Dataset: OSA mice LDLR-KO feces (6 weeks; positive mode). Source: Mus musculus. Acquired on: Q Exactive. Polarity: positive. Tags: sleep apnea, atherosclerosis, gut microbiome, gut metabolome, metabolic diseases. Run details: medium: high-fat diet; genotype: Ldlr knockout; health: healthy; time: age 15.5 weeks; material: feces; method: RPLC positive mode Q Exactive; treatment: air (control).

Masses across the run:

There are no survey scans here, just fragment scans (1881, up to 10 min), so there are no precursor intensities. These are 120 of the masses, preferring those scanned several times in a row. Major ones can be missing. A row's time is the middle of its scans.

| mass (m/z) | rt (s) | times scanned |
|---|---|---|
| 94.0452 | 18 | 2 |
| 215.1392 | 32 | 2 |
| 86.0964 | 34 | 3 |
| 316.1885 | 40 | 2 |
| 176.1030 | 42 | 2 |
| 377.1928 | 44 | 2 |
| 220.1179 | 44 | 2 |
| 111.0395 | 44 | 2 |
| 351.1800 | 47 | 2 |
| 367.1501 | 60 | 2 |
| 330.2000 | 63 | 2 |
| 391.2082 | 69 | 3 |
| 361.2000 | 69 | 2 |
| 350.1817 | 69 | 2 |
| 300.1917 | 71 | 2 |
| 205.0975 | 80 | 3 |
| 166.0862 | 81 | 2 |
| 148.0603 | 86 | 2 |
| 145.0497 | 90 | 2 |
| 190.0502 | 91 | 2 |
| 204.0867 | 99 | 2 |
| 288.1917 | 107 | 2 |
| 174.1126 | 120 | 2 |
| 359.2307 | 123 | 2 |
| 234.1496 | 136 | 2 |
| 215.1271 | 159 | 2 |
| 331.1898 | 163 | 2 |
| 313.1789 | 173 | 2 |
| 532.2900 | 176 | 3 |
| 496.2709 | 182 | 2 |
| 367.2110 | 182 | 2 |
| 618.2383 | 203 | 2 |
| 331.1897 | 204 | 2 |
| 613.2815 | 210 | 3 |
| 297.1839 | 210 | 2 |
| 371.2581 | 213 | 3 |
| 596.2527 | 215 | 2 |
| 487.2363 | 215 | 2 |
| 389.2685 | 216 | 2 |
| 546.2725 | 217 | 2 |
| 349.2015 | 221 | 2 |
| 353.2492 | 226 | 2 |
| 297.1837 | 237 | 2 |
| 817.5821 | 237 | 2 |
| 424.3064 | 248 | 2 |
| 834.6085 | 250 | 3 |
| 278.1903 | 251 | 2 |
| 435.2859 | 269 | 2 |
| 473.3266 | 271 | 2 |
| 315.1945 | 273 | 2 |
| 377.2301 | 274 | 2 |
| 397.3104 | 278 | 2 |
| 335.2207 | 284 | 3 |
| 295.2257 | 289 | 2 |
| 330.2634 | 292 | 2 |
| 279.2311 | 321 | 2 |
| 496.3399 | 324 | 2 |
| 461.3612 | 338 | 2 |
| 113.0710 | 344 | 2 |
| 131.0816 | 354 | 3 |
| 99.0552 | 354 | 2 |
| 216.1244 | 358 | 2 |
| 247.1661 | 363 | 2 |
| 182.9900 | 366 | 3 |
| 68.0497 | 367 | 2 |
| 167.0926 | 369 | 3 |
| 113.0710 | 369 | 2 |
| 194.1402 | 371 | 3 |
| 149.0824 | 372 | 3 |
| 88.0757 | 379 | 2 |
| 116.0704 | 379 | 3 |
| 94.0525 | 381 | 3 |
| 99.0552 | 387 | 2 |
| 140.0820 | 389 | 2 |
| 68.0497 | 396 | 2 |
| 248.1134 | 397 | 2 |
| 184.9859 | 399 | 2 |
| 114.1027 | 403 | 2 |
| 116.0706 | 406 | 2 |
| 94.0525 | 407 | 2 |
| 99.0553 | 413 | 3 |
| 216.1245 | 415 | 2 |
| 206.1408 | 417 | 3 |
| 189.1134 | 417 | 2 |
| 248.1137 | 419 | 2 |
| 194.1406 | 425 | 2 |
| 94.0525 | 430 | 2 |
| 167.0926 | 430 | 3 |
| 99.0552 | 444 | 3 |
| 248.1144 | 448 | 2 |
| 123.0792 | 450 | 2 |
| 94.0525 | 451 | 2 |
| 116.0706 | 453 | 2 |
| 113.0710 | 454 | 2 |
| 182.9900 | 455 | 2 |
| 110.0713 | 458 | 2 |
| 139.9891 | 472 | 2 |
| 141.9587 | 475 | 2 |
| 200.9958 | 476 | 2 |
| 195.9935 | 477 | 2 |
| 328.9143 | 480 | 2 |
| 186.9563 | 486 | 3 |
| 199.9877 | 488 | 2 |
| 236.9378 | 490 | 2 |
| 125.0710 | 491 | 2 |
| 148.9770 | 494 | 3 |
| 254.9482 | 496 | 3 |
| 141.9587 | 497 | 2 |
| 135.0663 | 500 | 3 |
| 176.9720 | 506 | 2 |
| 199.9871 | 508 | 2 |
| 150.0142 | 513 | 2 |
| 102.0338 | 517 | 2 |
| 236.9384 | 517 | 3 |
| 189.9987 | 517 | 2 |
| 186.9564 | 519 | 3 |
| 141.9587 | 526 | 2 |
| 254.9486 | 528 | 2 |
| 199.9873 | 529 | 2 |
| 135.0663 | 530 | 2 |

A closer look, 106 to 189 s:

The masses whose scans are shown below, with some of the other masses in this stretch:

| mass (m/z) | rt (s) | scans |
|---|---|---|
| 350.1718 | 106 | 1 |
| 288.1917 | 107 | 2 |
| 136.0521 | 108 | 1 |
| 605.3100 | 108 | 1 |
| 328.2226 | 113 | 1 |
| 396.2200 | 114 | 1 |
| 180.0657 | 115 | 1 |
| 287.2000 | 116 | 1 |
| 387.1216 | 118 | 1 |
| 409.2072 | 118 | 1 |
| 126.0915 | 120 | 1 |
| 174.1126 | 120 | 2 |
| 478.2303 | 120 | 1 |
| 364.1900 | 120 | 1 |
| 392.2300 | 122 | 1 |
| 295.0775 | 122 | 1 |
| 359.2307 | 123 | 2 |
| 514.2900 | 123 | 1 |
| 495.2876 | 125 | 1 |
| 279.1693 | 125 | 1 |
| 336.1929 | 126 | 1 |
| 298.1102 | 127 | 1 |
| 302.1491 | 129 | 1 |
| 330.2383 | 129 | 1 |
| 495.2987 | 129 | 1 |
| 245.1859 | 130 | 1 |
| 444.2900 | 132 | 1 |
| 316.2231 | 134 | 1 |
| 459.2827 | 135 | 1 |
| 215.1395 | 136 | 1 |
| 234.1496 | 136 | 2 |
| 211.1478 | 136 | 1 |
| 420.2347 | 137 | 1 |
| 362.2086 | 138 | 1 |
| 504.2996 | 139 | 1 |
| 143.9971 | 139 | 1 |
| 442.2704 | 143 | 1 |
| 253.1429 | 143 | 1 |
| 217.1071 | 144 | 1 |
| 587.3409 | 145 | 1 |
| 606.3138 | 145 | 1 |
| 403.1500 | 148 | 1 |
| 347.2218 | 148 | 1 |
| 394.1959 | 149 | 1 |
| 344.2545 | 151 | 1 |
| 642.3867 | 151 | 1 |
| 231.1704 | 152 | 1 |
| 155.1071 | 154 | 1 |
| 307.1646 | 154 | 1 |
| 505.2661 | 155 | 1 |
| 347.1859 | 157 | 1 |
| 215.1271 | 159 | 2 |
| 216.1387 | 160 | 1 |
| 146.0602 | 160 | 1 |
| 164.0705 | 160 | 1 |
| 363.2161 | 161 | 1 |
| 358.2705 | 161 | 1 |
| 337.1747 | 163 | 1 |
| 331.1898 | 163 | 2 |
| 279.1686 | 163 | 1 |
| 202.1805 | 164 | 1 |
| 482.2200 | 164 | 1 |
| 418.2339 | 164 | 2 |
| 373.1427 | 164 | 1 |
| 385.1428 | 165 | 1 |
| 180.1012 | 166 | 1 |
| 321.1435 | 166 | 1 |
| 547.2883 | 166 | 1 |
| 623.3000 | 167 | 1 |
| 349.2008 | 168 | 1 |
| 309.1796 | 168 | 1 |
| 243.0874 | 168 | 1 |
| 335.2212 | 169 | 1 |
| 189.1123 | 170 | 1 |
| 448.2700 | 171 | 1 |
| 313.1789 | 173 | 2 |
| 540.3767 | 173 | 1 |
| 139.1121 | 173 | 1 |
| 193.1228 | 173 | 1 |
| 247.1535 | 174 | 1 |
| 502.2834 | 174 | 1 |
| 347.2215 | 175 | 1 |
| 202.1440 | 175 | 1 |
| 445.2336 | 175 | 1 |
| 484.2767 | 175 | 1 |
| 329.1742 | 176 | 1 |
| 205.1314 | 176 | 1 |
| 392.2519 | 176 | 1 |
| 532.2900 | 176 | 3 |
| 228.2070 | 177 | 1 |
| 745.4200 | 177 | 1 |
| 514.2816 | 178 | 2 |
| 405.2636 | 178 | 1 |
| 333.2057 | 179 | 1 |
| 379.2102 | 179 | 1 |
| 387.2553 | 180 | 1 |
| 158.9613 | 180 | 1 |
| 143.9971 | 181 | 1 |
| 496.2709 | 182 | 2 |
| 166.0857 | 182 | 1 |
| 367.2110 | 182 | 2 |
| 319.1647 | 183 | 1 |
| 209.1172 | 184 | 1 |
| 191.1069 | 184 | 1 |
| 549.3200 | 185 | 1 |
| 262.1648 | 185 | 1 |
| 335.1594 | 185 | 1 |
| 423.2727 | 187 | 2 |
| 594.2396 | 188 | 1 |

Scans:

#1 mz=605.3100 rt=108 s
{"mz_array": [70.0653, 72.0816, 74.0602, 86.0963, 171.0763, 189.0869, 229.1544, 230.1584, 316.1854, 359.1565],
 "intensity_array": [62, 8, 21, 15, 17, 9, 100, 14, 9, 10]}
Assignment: Ion C25H45N6O11+, likely [M+H]+ of C25H44N6O11; structure open. Estimated probability 0.88.
Fragment ions:
- 70.0653: C4H8N+
- 72.0816: C4H10N+
- 74.0602: C3H8NO+
- 86.0963: C5H12N+
- 171.0763: C7H11N2O3+
- 189.0869: C7H13N2O4+
- 229.1544: C11H21N2O3+

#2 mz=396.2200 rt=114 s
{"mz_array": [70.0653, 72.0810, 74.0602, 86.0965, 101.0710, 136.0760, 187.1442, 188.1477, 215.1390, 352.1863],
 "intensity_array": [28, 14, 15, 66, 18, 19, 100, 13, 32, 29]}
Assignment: Low-mass fragments fit 101.0710 C4H9N2O+, 86.0965 C5H12N+, 74.0602 C3H8NO+, 72.0810 C4H10N+, 70.0653 C4H8N+. Possible markers: 86.0965 (leucine or isoleucine immonium), 70.0653 (proline immonium). No confident formula. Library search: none.

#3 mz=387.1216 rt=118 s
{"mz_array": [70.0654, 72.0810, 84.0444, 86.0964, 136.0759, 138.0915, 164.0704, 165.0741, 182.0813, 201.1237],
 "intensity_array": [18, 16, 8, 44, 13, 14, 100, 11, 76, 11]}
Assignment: Low-mass fragments fit 86.0964 C5H12N+, 84.0444 C4H6NO+, 72.0810 C4H10N+, 70.0654 C4H8N+. Possible markers: 86.0964 (leucine or isoleucine immonium), 70.0654 (proline immonium). Ranked ion formulas (unconfirmed): C16H23N2O7S+, score 0.19. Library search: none.

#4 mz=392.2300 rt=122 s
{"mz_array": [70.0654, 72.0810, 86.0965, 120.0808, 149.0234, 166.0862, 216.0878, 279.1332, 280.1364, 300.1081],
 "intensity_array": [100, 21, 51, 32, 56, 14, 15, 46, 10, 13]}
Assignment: Low-mass fragments fit 120.0808 C8H10N+, 86.0965 C5H12N+, 72.0810 C4H10N+, 70.0654 C4H8N+. Possible markers: 120.0808 (phenylalanine immonium), 86.0965 (leucine or isoleucine immonium), 70.0654 (proline immonium). No confident formula. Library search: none.

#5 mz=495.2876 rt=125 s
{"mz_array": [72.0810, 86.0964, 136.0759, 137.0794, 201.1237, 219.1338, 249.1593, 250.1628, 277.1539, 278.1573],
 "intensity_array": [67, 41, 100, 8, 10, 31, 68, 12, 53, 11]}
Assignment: Low-mass fragments fit 86.0964 C5H12N+, 72.0810 C4H10N+. Possible markers: 86.0964 (leucine or isoleucine immonium). Ranked ion formulas (unconfirmed): C26H43N2O5S+, score 0.32. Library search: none.

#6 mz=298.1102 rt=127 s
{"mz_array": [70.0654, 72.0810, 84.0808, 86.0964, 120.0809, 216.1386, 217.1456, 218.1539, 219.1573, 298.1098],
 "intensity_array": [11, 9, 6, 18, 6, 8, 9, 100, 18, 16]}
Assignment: Precursor loses SO3 to 218.1539. Low-mass fragments fit 120.0809 C8H10N+, 86.0964 C5H12N+, 84.0808 C5H10N+, 72.0810 C4H10N+, 70.0654 C4H8N+. Possible markers: 86.0964 (leucine or isoleucine immonium). Ranked ion formulas (unconfirmed): C14H20NO4S+, score 0.42. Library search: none.

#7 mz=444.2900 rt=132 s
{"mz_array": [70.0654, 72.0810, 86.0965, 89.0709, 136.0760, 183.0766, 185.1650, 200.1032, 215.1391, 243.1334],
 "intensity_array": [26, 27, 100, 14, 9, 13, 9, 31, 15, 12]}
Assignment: Low-mass fragments fit 89.0709 C3H9N2O+, 86.0965 C5H12N+, 72.0810 C4H10N+, 70.0654 C4H8N+. Possible markers: 86.0965 (leucine or isoleucine immonium), 70.0654 (proline immonium). No confident formula. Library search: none.

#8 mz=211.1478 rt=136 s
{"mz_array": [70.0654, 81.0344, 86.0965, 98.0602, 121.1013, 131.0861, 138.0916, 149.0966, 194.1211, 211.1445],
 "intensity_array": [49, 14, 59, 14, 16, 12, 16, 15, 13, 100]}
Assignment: Precursor loses NH3 to 194.1211. Low-mass fragments fit 131.0861 C10H11+, 121.1013 C9H13+. No confident formula. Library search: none.

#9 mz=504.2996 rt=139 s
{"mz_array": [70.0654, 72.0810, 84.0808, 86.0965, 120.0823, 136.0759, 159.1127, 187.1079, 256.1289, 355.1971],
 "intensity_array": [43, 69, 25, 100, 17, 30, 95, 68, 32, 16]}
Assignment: Low-mass fragments fit 86.0965 C5H12N+, 84.0808 C5H10N+, 72.0810 C4H10N+, 70.0654 C4H8N+. Possible markers: 86.0965 (leucine or isoleucine immonium), 84.0808 (lysine or pipecolate immonium), 70.0654 (proline immonium). No confident formula. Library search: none.

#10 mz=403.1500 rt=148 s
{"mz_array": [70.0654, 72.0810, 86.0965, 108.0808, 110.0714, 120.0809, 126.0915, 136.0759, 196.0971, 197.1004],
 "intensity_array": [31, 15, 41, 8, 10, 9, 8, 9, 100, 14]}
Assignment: Low-mass fragments fit 120.0809 C8H10N+, 108.0808 C7H10N+, 86.0965 C5H12N+, 72.0810 C4H10N+, 70.0654 C4H8N+. Possible markers: 86.0965 (leucine or isoleucine immonium), 70.0654 (proline immonium). No confident formula. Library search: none.

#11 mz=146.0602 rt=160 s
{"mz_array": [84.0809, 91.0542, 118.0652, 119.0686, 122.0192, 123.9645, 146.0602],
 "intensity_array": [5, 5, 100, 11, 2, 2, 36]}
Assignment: Ion formula C9H8NO+; adduct and structure open. Estimated probability 1.00.
Fragment ions:
- 91.0542: C7H7+ (C2HNO lost)
- 118.0652: C8H8N+ (CO lost)
- 146.0602: C9H8NO+ (precursor)

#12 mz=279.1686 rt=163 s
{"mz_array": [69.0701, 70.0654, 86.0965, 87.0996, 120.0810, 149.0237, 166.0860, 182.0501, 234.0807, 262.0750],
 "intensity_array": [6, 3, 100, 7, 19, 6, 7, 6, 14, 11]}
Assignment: Level 2: H-Leu-Phe-OH | C15H22N2O3 | [M+H]+ | CC(C)CC(N)C(=O)NC(Cc1ccccc1)C(=O)O No standard was run, so an isomer is possible.
Fragment ions:
- 69.0701: C5H9+
- 70.0654: C4H8N+
- 86.0965: C5H12N+
- 120.0810: C8H10N+
- 149.0237: C8H5O3+
- 166.0860: C9H12NO2+

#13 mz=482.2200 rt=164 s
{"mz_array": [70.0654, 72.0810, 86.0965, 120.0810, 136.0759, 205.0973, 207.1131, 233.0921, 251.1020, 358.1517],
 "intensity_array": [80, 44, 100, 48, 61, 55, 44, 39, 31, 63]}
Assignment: Low-mass fragments fit 120.0810 C8H10N+, 86.0965 C5H12N+, 72.0810 C4H10N+, 70.0654 C4H8N+. Possible markers: 120.0810 (phenylalanine immonium), 86.0965 (leucine or isoleucine immonium), 70.0654 (proline immonium). No confident formula. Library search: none.

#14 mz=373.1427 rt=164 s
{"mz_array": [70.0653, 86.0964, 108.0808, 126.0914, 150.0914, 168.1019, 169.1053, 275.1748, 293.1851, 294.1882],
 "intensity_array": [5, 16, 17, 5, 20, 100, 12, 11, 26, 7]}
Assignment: Precursor loses SO3 to 293.1851. Low-mass fragments fit 108.0808 C7H10N+, 86.0964 C5H12N+, 70.0653 C4H8N+. Possible markers: 86.0964 (leucine or isoleucine immonium). Ranked ion formulas (unconfirmed): C16H25N2O6S+, score 0.16. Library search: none.

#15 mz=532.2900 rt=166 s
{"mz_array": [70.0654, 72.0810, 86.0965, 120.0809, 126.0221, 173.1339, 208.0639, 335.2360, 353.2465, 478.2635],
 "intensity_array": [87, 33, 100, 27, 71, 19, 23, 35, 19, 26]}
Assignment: Ion C26H46NO8S+, likely [M+H]+ of C26H45NO8S; structure open. This scan alone may not settle the call. Estimated probability 0.84.
Structure candidates for C26H45NO8S [M+H]+, most likely first:
- 0.04 CC(CCC(=O)NCCS(=O)(=O)O)C1CCC2(O)C3C(O)CC4CC(O)CC(O)C4(C)C3CCC12C
- 0.03 CC(CCC(=O)NCCS(=O)(=O)O)C1CCC2C3C(O)C(O)C4CC(O)CCC4(C)C3CC(O)C12C (in silico)
- 0.03 CC(CCC(=O)NCCS(=O)(=O)O)C1C(O)CC2C3C(O)C(O)C4CC(O)CCC4(C)C3CCC21C (in silico)
- 0.90 other
Fragment ions:
- 70.0654: C4H8N+
- 72.0810: C4H10N+
- 86.0965: C5H12N+
- 120.0809: C8H10N+
- 126.0221: C2H8NO3S+
- 208.0639: C7H14NO4S+
- 335.2360: C24H31O+
- 353.2465: C24H33O2+
- 478.2635: C26H40NO5S+ (3 H2O lost)

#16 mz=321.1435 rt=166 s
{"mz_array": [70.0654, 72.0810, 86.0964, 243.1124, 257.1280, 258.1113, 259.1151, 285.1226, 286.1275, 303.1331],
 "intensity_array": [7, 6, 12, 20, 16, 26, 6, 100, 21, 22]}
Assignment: Ion C16H21N2O5+, likely [M+H]+ of C16H20N2O5; structure open. Estimated probability 0.87.
Fragment ions:
- 70.0654: C4H8N+
- 72.0810: C4H10N+
- 86.0964: C5H12N+
- 243.1124: C14H15N2O2+ (C2H6O3 lost)
- 257.1280: C15H17N2O2+ (CH2O2 + H2O lost)
- 258.1113: C15H16NO3+ (CH5NO2 lost)
- 285.1226: C16H17N2O3+ (2 H2O lost)
- 303.1331: C16H19N2O4+ (H2O lost)

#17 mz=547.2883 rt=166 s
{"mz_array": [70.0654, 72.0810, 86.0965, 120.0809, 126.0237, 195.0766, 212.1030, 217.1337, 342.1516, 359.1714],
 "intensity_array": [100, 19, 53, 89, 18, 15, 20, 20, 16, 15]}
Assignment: Ion C26H39N6O7+, likely [M+H]+ of C26H38N6O7; structure open. Estimated probability 0.95. Likely class: Polypeptides.
Fragment ions:
- 70.0654: C4H8N+
- 72.0810: C4H10N+
- 86.0965: C5H12N+
- 120.0809: C8H10N+
- 195.0766: C9H11N2O3+
- 212.1030: C9H14N3O3+
- 217.1337: C13H17N2O+
- 342.1516: C14H22N4O6+•
- 359.1714: C18H23N4O4+

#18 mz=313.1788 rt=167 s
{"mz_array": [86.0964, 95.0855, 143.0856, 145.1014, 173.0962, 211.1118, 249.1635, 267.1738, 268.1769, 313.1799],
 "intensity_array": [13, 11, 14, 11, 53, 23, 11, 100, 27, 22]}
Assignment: Precursor loses CH2O2 to 267.1738, CH2O2 + H2O to 249.1635. Low-mass fragments fit 145.1014 C11H13+, 143.0856 C11H11+, 95.0855 C7H11+, 86.0964 C5H12N+. No confident formula. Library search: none.

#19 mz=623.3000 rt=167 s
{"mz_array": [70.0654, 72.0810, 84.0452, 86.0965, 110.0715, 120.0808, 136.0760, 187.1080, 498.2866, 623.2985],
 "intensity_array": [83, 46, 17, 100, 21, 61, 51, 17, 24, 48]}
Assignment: Best ion formula, uncertain: C28H43N6O10+. The call may need more than this one scan. Estimated probability 0.65.
Fragment ions:
- 70.0654: C4H8N+
- 72.0810: C4H10N+
- 84.0452: C4H6NO+
- 86.0965: C5H12N+
- 110.0715: C5H8N3+
- 120.0808: C8H10N+
- 136.0760: C8H10NO+
- 187.1080: C8H15N2O3+
- 498.2866: C27H38N4O5+•
- 623.2985: C28H43N6O10+ (precursor)

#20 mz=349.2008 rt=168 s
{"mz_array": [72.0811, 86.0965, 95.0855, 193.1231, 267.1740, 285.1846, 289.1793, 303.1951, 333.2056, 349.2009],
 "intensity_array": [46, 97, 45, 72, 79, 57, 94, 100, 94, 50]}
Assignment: Precursor loses CH2O2 to 303.1951, C2H4O2 to 289.1793, CH2O2 + H2O to 285.1846. Low-mass fragments fit 95.0855 C7H11+, 86.0965 C5H12N+, 72.0811 C4H10N+. Possible markers: 86.0965 (leucine or isoleucine immonium). No confident formula. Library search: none.

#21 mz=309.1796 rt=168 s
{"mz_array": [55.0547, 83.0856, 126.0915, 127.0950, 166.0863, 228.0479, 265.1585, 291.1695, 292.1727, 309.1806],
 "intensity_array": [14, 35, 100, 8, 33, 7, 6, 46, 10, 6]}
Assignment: Best formula C16H24N2O4 as [M+H]+; not identified further.
Fragment ions:
- 55.0547: C4H7+
- 83.0856: C6H11+
- 126.0915: C7H12NO+
- 166.0863: C9H12NO2+
- 291.1695: C16H23N2O3+ (H2O lost)
- 309.1806: C16H25N2O4+ (precursor)

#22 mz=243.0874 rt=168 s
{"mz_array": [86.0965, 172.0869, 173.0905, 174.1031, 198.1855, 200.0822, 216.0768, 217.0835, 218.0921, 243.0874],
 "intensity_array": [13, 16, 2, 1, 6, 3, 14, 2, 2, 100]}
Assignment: Likely lumichrome, Cc1cc2nc3[nH]c(=O)[nH]c(=O)c3nc2cc1C (C12H10N4O2, [M+H]+). Estimated probability 0.87.
Structure candidates for C12H10N4O2 [M+H]+, most likely first:
- 0.87 lumichrome, Cc1cc2nc3[nH]c(=O)[nH]c(=O)c3nc2cc1C
- 0.13 other
Fragment ions:
- 172.0869: C10H10N3+ (C2HNO2 lost)
- 200.0822: C11H10N3O+ (HNCO lost)
- 216.0768: C11H10N3O2+ (HCN lost)
- 217.0835: C11H11N3O2+•
- 243.0874: C12H11N4O2+ (precursor)

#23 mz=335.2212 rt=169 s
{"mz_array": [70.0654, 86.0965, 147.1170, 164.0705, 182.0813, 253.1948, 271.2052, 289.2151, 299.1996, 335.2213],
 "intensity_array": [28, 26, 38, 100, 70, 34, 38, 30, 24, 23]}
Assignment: Precursor loses 2 H2O to 299.1996, CH2O2 to 289.2151, CH2O2 + H2O to 271.2052. Low-mass fragments fit 147.1170 C11H15+, 86.0965 C5H12N+, 70.0654 C4H8N+. Possible markers: 86.0965 (leucine or isoleucine immonium), 70.0654 (proline immonium). No confident formula. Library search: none.

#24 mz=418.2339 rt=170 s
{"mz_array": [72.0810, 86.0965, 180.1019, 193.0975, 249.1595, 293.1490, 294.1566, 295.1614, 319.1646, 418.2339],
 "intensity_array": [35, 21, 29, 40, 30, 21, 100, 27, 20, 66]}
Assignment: Low-mass fragments fit 86.0965 C5H12N+, 72.0810 C4H10N+. Possible markers: 86.0965 (leucine or isoleucine immonium). Ranked ion formulas (unconfirmed): C22H32N3O5+, score 0.16. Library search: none.

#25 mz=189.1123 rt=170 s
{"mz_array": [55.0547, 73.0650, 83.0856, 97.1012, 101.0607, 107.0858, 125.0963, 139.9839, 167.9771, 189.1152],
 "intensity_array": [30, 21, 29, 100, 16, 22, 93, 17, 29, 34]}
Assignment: Precursor loses CH2O2 + H2O to 125.0963. Low-mass fragments fit 101.0607 C5H9O2+, 97.1012 C7H13+, 83.0856 C6H11+, 55.0547 C4H7+. No confident formula. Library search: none.

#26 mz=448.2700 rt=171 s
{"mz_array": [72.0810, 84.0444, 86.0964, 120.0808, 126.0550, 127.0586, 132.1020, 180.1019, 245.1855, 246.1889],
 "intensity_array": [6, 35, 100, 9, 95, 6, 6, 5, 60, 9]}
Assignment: Low-mass fragments fit 120.0808 C8H10N+, 86.0964 C5H12N+, 84.0444 C4H6NO+, 72.0810 C4H10N+. Possible markers: 86.0964 (leucine or isoleucine immonium), 84.0444 (glutamate or glutamine fragment). No confident formula. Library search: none.

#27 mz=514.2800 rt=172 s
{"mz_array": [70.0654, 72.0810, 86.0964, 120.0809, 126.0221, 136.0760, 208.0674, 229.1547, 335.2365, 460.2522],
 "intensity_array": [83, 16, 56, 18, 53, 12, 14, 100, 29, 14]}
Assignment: Comes out with scan 15, and together they fit one molecule, C26H45NO8S, as [M+H]+ there and [M+H-H2O]+ here. So this ion is probably C26H44NO7S+.
Structure candidates for C26H43NO7S [M+H]+, most likely first:
- 0.18 7-oxo-taurodeoxycholate, CC(CCC(=O)NCCS(=O)(=O)O)C1CCC2C3C(=O)CC4CC(O)CCC4(C)C3CC(O)C12C
- 0.04 CC(CCC(=O)NCCS(=O)(=O)O)C1CCC2C3C(=O)C(O)C4CC(O)CCC4(C)C3CCC12C (in silico)
- 0.03 CC(CCC(=O)NCCS(=O)(=O)O)C1CC(O)C2=C3CCC4CC(O)CCC4(C)C3CC(O)C21C (in silico)
- 0.75 other
Fragment ions:
- 70.0654: C4H8N+
- 72.0810: C4H10N+
- 86.0964: C5H12N+
- 120.0809: C8H10N+
- 126.0221: C2H8NO3S+
- 136.0760: C8H10NO+
- 335.2365: C24H31O+
- 460.2522: C26H38NO4S+ (3 H2O lost)

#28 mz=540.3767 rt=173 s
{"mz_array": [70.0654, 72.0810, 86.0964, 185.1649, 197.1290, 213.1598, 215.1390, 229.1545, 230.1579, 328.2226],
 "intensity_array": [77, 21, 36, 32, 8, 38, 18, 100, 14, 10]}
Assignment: Ion C27H50N5O6+, likely [M+H]+ of C27H49N5O6; structure open. Estimated probability 0.99.
Fragment ions:
- 70.0654: C4H8N+
- 72.0810: C4H10N+
- 86.0964: C5H12N+
- 185.1649: C10H21N2O+
- 197.1290: C10H17N2O2+
- 213.1598: C11H21N2O2+
- 215.1390: C10H19N2O3+
- 229.1545: C11H21N2O3+
- 328.2226: C16H30N3O4+

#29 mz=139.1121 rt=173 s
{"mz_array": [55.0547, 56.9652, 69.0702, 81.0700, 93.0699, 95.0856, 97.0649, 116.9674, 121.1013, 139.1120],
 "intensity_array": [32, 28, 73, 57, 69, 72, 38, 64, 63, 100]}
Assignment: Ion formula C9H15O+; adduct and structure open. May be an in-source fragment. Estimated probability 1.00.
Fragment ions:
- 55.0547: C4H7+ (C5H8O lost)
- 69.0702: C5H9+ (C4H6O lost)
- 81.0700: C6H9+ (C3H6O lost)
- 93.0699: C7H9+ (C2H6O lost)
- 95.0856: C7H11+ (C2H4O lost)
- 97.0649: C6H9O+ (C3H6 lost)
- 121.1013: C9H13+ (H2O lost)
- 139.1120: C9H15O+ (precursor)

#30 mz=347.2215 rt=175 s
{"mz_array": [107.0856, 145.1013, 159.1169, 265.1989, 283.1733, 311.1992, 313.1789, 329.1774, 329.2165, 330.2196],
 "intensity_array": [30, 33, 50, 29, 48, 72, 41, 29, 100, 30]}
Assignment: Ion C21H31O4+, likely [M+H]+ of C21H30O4; structure open. Estimated probability 0.82.
Fragment ions:
- 107.0856: C8H11+
- 145.1013: C11H13+
- 159.1169: C12H15+
- 311.1992: C21H27O2+ (2 H2O lost)
- 313.1789: C20H25O3+

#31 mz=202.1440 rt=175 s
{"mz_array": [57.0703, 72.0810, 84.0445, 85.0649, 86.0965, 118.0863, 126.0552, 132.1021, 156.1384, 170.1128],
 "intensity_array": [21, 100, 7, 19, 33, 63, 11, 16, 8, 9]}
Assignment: Ion C10H20NO3+, likely [M+H]+ of C10H19NO3; structure open. Estimated probability 0.97. Likely class: Carboxylic acids and derivatives.
Fragment ions:
- 57.0703: C4H9+
- 72.0810: C4H10N+
- 84.0445: C4H6NO+
- 85.0649: C5H9O+
- 86.0965: C5H12N+
- 118.0863: C5H12NO2+ (C5H8O lost)
- 132.1021: C6H14NO2+ (C4H6O lost)
- 156.1384: C9H18NO+ (CH2O2 lost)

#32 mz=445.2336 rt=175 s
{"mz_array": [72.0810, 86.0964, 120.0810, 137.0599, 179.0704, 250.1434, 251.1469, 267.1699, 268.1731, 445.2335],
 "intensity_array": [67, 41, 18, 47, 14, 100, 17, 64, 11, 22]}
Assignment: [M+H]+ of C24H32N2O6; best candidate, uncertain: JBIR-94, COc1cc(CCC(=O)NCCCCNC(=O)CCc2ccc(O)c(OC)c2)ccc1O. Estimated probability 0.62.
Structure candidates for C24H32N2O6 [M+H]+, most likely first:
- 0.62 JBIR-94, COc1cc(CCC(=O)NCCCCNC(=O)CCc2ccc(O)c(OC)c2)ccc1O
- 0.03 COc1ccc(CCC(=O)NCCCCNC(=O)CCc2ccc(OC)c(O)c2)cc1O (in silico)
- 0.35 other
Fragment ions:
- 72.0810: C4H10N+
- 86.0964: C5H12N+
- 120.0810: C8H10N+
- 137.0599: C8H9O2+
- 179.0704: C10H11O3+
- 250.1434: C14H20NO3+
- 267.1699: C14H23N2O3+
- 445.2335: C24H33N2O6+ (precursor)

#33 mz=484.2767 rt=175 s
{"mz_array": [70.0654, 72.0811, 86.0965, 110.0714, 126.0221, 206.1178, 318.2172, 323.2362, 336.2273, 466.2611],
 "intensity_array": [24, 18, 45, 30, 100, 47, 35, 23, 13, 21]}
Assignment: Ion C25H42NO6S+, likely [M+H]+ of C25H41NO6S; structure open. Estimated probability 0.78.
Fragment ions:
- 70.0654: C4H8N+
- 72.0811: C4H10N+
- 86.0965: C5H12N+
- 126.0221: C2H8NO3S+
- 206.1178: C12H16NO2+
- 318.2172: C20H30O3+•
- 323.2362: C23H31O+
- 336.2273: C20H32O4+•
- 466.2611: C25H40NO5S+ (H2O lost)

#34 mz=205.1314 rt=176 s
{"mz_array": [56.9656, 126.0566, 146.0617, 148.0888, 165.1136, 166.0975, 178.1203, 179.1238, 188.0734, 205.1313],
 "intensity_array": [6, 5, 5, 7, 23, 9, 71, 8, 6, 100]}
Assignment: Ion formula C10H18N2NaO+; adduct and structure open. This scan alone may not settle the call. Estimated probability 0.93.
Fragment ions:
- 178.1203: C9H17NNaO+ (HCN lost)
- 205.1313: C10H18N2NaO+ (precursor)

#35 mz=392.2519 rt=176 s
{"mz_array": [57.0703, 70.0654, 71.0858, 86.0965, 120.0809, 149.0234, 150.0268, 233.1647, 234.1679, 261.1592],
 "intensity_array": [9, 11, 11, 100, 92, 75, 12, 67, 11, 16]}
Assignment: Ion C21H34N3O4+, likely [M+H]+ of C21H33N3O4; structure open. Estimated probability 0.97.
Structure candidates for C21H33N3O4 [M+H]+, most likely first:
- 0.09 Ile-Phe-Ile, CCC(C)C(N)C(=O)NC(Cc1ccccc1)C(=O)NC(C(=O)O)C(C)CC
- 0.07 Leu-Phe-Ile, CCC(C)C(NC(=O)C(Cc1ccccc1)NC(=O)C(N)CC(C)C)C(=O)O
- 0.05 Leu-Phe-Leu, CC(C)CC(N)C(=O)NC(Cc1ccccc1)C(=O)NC(CC(C)C)C(=O)O
- 0.03 Ile-Phe-Leu, CCC(C)C(N)C(=O)NC(Cc1ccccc1)C(=O)NC(CC(C)C)C(=O)O
- 0.76 other
Fragment ions:
- 57.0703: C4H9+
- 70.0654: C4H8N+
- 71.0858: C5H11+
- 86.0965: C5H12N+
- 120.0809: C8H10N+
- 149.0234: C8H5O3+
- 233.1647: C14H21N2O+
- 261.1592: C15H21N2O2+

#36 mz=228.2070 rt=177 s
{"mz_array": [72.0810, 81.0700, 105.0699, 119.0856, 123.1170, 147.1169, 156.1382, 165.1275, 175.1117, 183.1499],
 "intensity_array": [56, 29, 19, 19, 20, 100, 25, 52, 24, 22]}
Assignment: Best ion formula, uncertain: C12H26N3O+. The call may need more than this one scan. Estimated probability 0.80.
Fragment ions:
- 72.0810: C4H10N+
- 81.0700: C6H9+
- 105.0699: C8H9+
- 119.0856: C9H11+
- 123.1170: C9H15+
- 156.1382: C9H18NO+ (C3H8N2 lost)
- 183.1499: C10H19N2O+ (C2H7N lost)

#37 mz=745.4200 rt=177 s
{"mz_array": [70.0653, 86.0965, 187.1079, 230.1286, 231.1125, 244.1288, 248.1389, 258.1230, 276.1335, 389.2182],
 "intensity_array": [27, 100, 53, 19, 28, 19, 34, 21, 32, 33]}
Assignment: Best ion formula, uncertain: C36H57N8O9+. Estimated probability 0.69.
Fragment ions:
- 70.0653: C4H8N+
- 86.0965: C5H12N+
- 187.1079: C8H15N2O3+
- 230.1286: C13H16N3O+
- 231.1125: C13H15N2O2+
- 248.1389: C13H18N3O2+
- 258.1230: C14H16N3O2+
- 276.1335: C14H18N3O3+

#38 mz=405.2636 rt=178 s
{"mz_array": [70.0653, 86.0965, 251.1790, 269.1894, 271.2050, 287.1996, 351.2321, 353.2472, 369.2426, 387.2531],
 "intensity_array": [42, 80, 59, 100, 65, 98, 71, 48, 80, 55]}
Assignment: Precursor loses H2O to 387.2531, 2 H2O to 369.2426, 3 H2O to 351.2321. Low-mass fragments fit 86.0965 C5H12N+, 70.0653 C4H8N+. Possible markers: 86.0965 (leucine or isoleucine immonium), 70.0653 (proline immonium). No confident formula. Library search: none.

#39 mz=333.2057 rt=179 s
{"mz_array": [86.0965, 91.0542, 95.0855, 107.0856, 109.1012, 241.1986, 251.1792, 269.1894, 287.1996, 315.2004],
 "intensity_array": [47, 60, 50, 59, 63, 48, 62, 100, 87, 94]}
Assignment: Precursor loses CH2O2 to 287.1996, CH2O2 + H2O to 269.1894. Low-mass fragments fit 109.1012 C8H13+, 107.0856 C8H11+, 95.0855 C7H11+, 91.0542 C7H7+, 86.0965 C5H12N+. Possible markers: 91.0542 (benzyl or tropylium), 86.0965 (leucine or isoleucine immonium). No confident formula. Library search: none.

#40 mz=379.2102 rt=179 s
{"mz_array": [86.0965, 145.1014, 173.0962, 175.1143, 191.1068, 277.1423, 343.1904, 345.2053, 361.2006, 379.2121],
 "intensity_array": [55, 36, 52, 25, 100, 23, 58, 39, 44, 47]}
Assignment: Precursor loses H2O to 361.2006, 2 H2O to 343.1904. Low-mass fragments fit 145.1014 C11H13+, 86.0965 C5H12N+. Possible markers: 86.0965 (leucine or isoleucine immonium). No confident formula. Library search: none.

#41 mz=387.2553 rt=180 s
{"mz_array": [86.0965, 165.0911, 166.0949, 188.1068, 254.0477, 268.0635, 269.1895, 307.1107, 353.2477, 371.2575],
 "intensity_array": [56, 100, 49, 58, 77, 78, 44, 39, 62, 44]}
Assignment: Low-mass fragments fit 86.0965 C5H12N+. Possible markers: 86.0965 (leucine or isoleucine immonium). No confident formula. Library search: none.

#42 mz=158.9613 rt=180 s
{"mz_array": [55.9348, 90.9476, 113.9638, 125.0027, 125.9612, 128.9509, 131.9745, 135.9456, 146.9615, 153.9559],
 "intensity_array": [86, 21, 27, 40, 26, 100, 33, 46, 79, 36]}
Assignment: Reads as salt cluster ion. Estimated probability 0.80.

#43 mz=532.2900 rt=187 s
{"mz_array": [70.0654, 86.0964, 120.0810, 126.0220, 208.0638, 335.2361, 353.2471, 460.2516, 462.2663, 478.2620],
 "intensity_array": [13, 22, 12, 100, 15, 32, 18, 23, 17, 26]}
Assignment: Ion C26H46NO8S+, likely [M+H]+ of C26H45NO8S; structure open. Estimated probability 0.92.
Structure candidates for C26H45NO8S [M+H]+, most likely first:
- 0.05 CC(CCC(=O)NCCS(=O)(=O)O)C1C(O)CC2C3C(O)C(O)C4CC(O)CCC4(C)C3CCC21C (in silico)
- 0.04 CC(CCC(=O)NCCS(=O)(=O)O)C1CCC2C3C(O)CC4C(O)C(O)CCC4(C)C3CC(O)C12C
- 0.04 CC(CCC(=O)NCCS(=O)(=O)O)C1CCC2(O)C3C(O)CC4CC(O)CC(O)C4(C)C3CCC12C
- 0.87 other
Fragment ions:
- 70.0654: C4H8N+
- 86.0964: C5H12N+
- 120.0810: C8H10N+
- 126.0220: C2H8NO3S+
- 208.0638: C7H14NO4S+
- 335.2361: C24H31O+
- 353.2471: C24H33O2+
- 460.2516: C26H38NO4S+
- 478.2620: C26H40NO5S+ (3 H2O lost)

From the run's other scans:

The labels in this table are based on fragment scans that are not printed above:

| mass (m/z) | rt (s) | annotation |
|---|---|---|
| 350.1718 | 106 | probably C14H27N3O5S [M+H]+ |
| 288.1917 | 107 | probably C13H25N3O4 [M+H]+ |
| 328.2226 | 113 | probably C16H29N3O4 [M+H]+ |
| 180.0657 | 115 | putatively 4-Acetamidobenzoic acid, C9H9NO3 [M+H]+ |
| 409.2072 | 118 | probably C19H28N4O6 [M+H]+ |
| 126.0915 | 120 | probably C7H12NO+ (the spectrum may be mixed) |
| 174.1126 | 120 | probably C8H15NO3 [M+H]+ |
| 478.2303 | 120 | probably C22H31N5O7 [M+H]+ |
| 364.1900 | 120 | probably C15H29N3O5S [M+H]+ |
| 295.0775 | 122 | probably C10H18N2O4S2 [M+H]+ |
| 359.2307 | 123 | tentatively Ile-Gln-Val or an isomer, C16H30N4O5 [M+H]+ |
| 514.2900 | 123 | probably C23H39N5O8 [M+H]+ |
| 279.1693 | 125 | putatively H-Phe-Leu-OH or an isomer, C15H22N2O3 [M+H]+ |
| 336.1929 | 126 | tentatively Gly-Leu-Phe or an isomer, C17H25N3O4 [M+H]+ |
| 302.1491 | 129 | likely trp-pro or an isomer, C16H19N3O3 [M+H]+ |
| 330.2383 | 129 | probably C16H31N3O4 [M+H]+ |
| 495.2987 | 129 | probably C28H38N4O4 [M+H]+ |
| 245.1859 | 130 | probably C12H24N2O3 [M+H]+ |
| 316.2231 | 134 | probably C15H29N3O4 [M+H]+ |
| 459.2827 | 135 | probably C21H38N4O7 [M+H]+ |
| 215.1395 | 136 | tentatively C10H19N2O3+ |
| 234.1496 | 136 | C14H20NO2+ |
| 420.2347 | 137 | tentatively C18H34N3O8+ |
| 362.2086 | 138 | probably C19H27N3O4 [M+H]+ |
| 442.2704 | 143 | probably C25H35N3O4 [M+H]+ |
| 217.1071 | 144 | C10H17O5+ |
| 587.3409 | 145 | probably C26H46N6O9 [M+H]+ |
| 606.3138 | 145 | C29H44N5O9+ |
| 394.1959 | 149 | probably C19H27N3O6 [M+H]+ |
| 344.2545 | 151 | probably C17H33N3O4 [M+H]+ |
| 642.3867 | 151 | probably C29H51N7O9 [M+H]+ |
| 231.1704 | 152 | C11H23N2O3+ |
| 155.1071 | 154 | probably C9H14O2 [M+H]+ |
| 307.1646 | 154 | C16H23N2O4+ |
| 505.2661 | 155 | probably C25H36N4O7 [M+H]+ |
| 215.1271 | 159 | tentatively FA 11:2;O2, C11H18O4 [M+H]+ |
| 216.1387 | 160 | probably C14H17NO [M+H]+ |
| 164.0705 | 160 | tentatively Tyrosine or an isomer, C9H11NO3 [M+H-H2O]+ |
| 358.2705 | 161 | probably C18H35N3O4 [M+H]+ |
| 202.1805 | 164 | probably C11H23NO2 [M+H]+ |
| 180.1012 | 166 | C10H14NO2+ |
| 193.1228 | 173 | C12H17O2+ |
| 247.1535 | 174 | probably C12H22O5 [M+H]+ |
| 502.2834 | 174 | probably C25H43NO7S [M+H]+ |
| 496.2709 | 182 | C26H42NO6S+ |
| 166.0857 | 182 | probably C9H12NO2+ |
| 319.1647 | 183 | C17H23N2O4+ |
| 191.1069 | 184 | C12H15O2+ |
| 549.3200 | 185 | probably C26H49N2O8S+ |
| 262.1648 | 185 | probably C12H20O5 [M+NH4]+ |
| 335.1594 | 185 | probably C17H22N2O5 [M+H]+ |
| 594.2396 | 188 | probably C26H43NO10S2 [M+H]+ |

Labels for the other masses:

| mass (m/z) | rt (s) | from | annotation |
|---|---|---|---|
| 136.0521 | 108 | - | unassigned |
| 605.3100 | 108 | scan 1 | probably C25H44N6O11 [M+H]+ |
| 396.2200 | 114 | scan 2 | unassigned |
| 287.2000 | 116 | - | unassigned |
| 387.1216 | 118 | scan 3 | unassigned |
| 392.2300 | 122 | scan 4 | unassigned |
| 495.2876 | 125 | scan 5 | unassigned |
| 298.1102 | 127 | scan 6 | unassigned |
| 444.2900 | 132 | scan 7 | unassigned |
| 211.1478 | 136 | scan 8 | unassigned |
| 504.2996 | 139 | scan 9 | unassigned |
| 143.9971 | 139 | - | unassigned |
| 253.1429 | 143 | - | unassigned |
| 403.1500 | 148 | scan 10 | unassigned |
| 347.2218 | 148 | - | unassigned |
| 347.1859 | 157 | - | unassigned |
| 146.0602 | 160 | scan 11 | C9H8NO+ |
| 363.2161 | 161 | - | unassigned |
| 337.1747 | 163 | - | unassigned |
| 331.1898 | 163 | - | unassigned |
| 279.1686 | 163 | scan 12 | putatively H-Leu-Phe-OH or an isomer, C15H22N2O3 [M+H]+ |
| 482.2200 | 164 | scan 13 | unassigned |
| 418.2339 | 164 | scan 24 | unassigned |
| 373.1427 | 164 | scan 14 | unassigned |
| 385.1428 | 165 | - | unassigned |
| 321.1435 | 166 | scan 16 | probably C16H20N2O5 [M+H]+ |
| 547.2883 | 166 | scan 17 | probably C26H38N6O7 [M+H]+ |
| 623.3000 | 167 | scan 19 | tentatively C28H43N6O10+ |
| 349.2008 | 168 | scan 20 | unassigned |
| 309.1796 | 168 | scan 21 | probably C16H24N2O4 [M+H]+ |
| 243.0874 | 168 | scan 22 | likely lumichrome, C12H10N4O2 [M+H]+ |
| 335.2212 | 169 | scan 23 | unassigned |
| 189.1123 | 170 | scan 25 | unassigned |
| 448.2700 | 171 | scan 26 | unassigned |
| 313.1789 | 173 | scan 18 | unassigned |
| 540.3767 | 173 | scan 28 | probably C27H49N5O6 [M+H]+ |
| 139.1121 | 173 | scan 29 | C9H15O+ |
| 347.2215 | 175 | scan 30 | probably C21H30O4 [M+H]+ |
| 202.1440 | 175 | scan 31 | probably C10H19NO3 [M+H]+ |
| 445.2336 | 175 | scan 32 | tentatively JBIR-94, C24H32N2O6 [M+H]+ |
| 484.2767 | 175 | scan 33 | probably C25H41NO6S [M+H]+ |
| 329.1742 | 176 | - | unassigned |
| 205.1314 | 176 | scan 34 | probably C10H18N2NaO+ |
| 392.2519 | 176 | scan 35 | probably C21H33N3O4 [M+H]+ |
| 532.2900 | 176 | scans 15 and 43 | probably C26H45NO8S [M+H]+ |
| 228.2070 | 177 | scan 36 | tentatively C12H26N3O+ |
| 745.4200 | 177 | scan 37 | tentatively C36H57N8O9+ |
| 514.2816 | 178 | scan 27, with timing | probably [M+H-H2O]+ of the molecule that gives 532.2900 (C26H45NO8S) |
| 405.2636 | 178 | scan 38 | unassigned |
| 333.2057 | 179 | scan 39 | unassigned |
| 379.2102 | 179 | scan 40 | unassigned |
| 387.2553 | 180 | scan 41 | unassigned |
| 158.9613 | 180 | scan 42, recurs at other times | probably a salt cluster ion (perhaps background, or a peak's tail) |
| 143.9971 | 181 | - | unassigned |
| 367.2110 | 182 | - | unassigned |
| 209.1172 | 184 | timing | probably [M+H-2H2O]+ of the molecule that gives 262.1648 (C12H20O5) |
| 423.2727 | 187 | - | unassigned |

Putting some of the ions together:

- At 176 s, 2 masses probably come from one molecule, C26H45NO8S: 532.2900 [M+H]+ and 514.2816 [M+H-H2O]+.
- At 185 s, 2 masses probably come from one molecule, C12H20O5: 262.1648 [M+NH4]+ and 209.1172 [M+H-2H2O]+.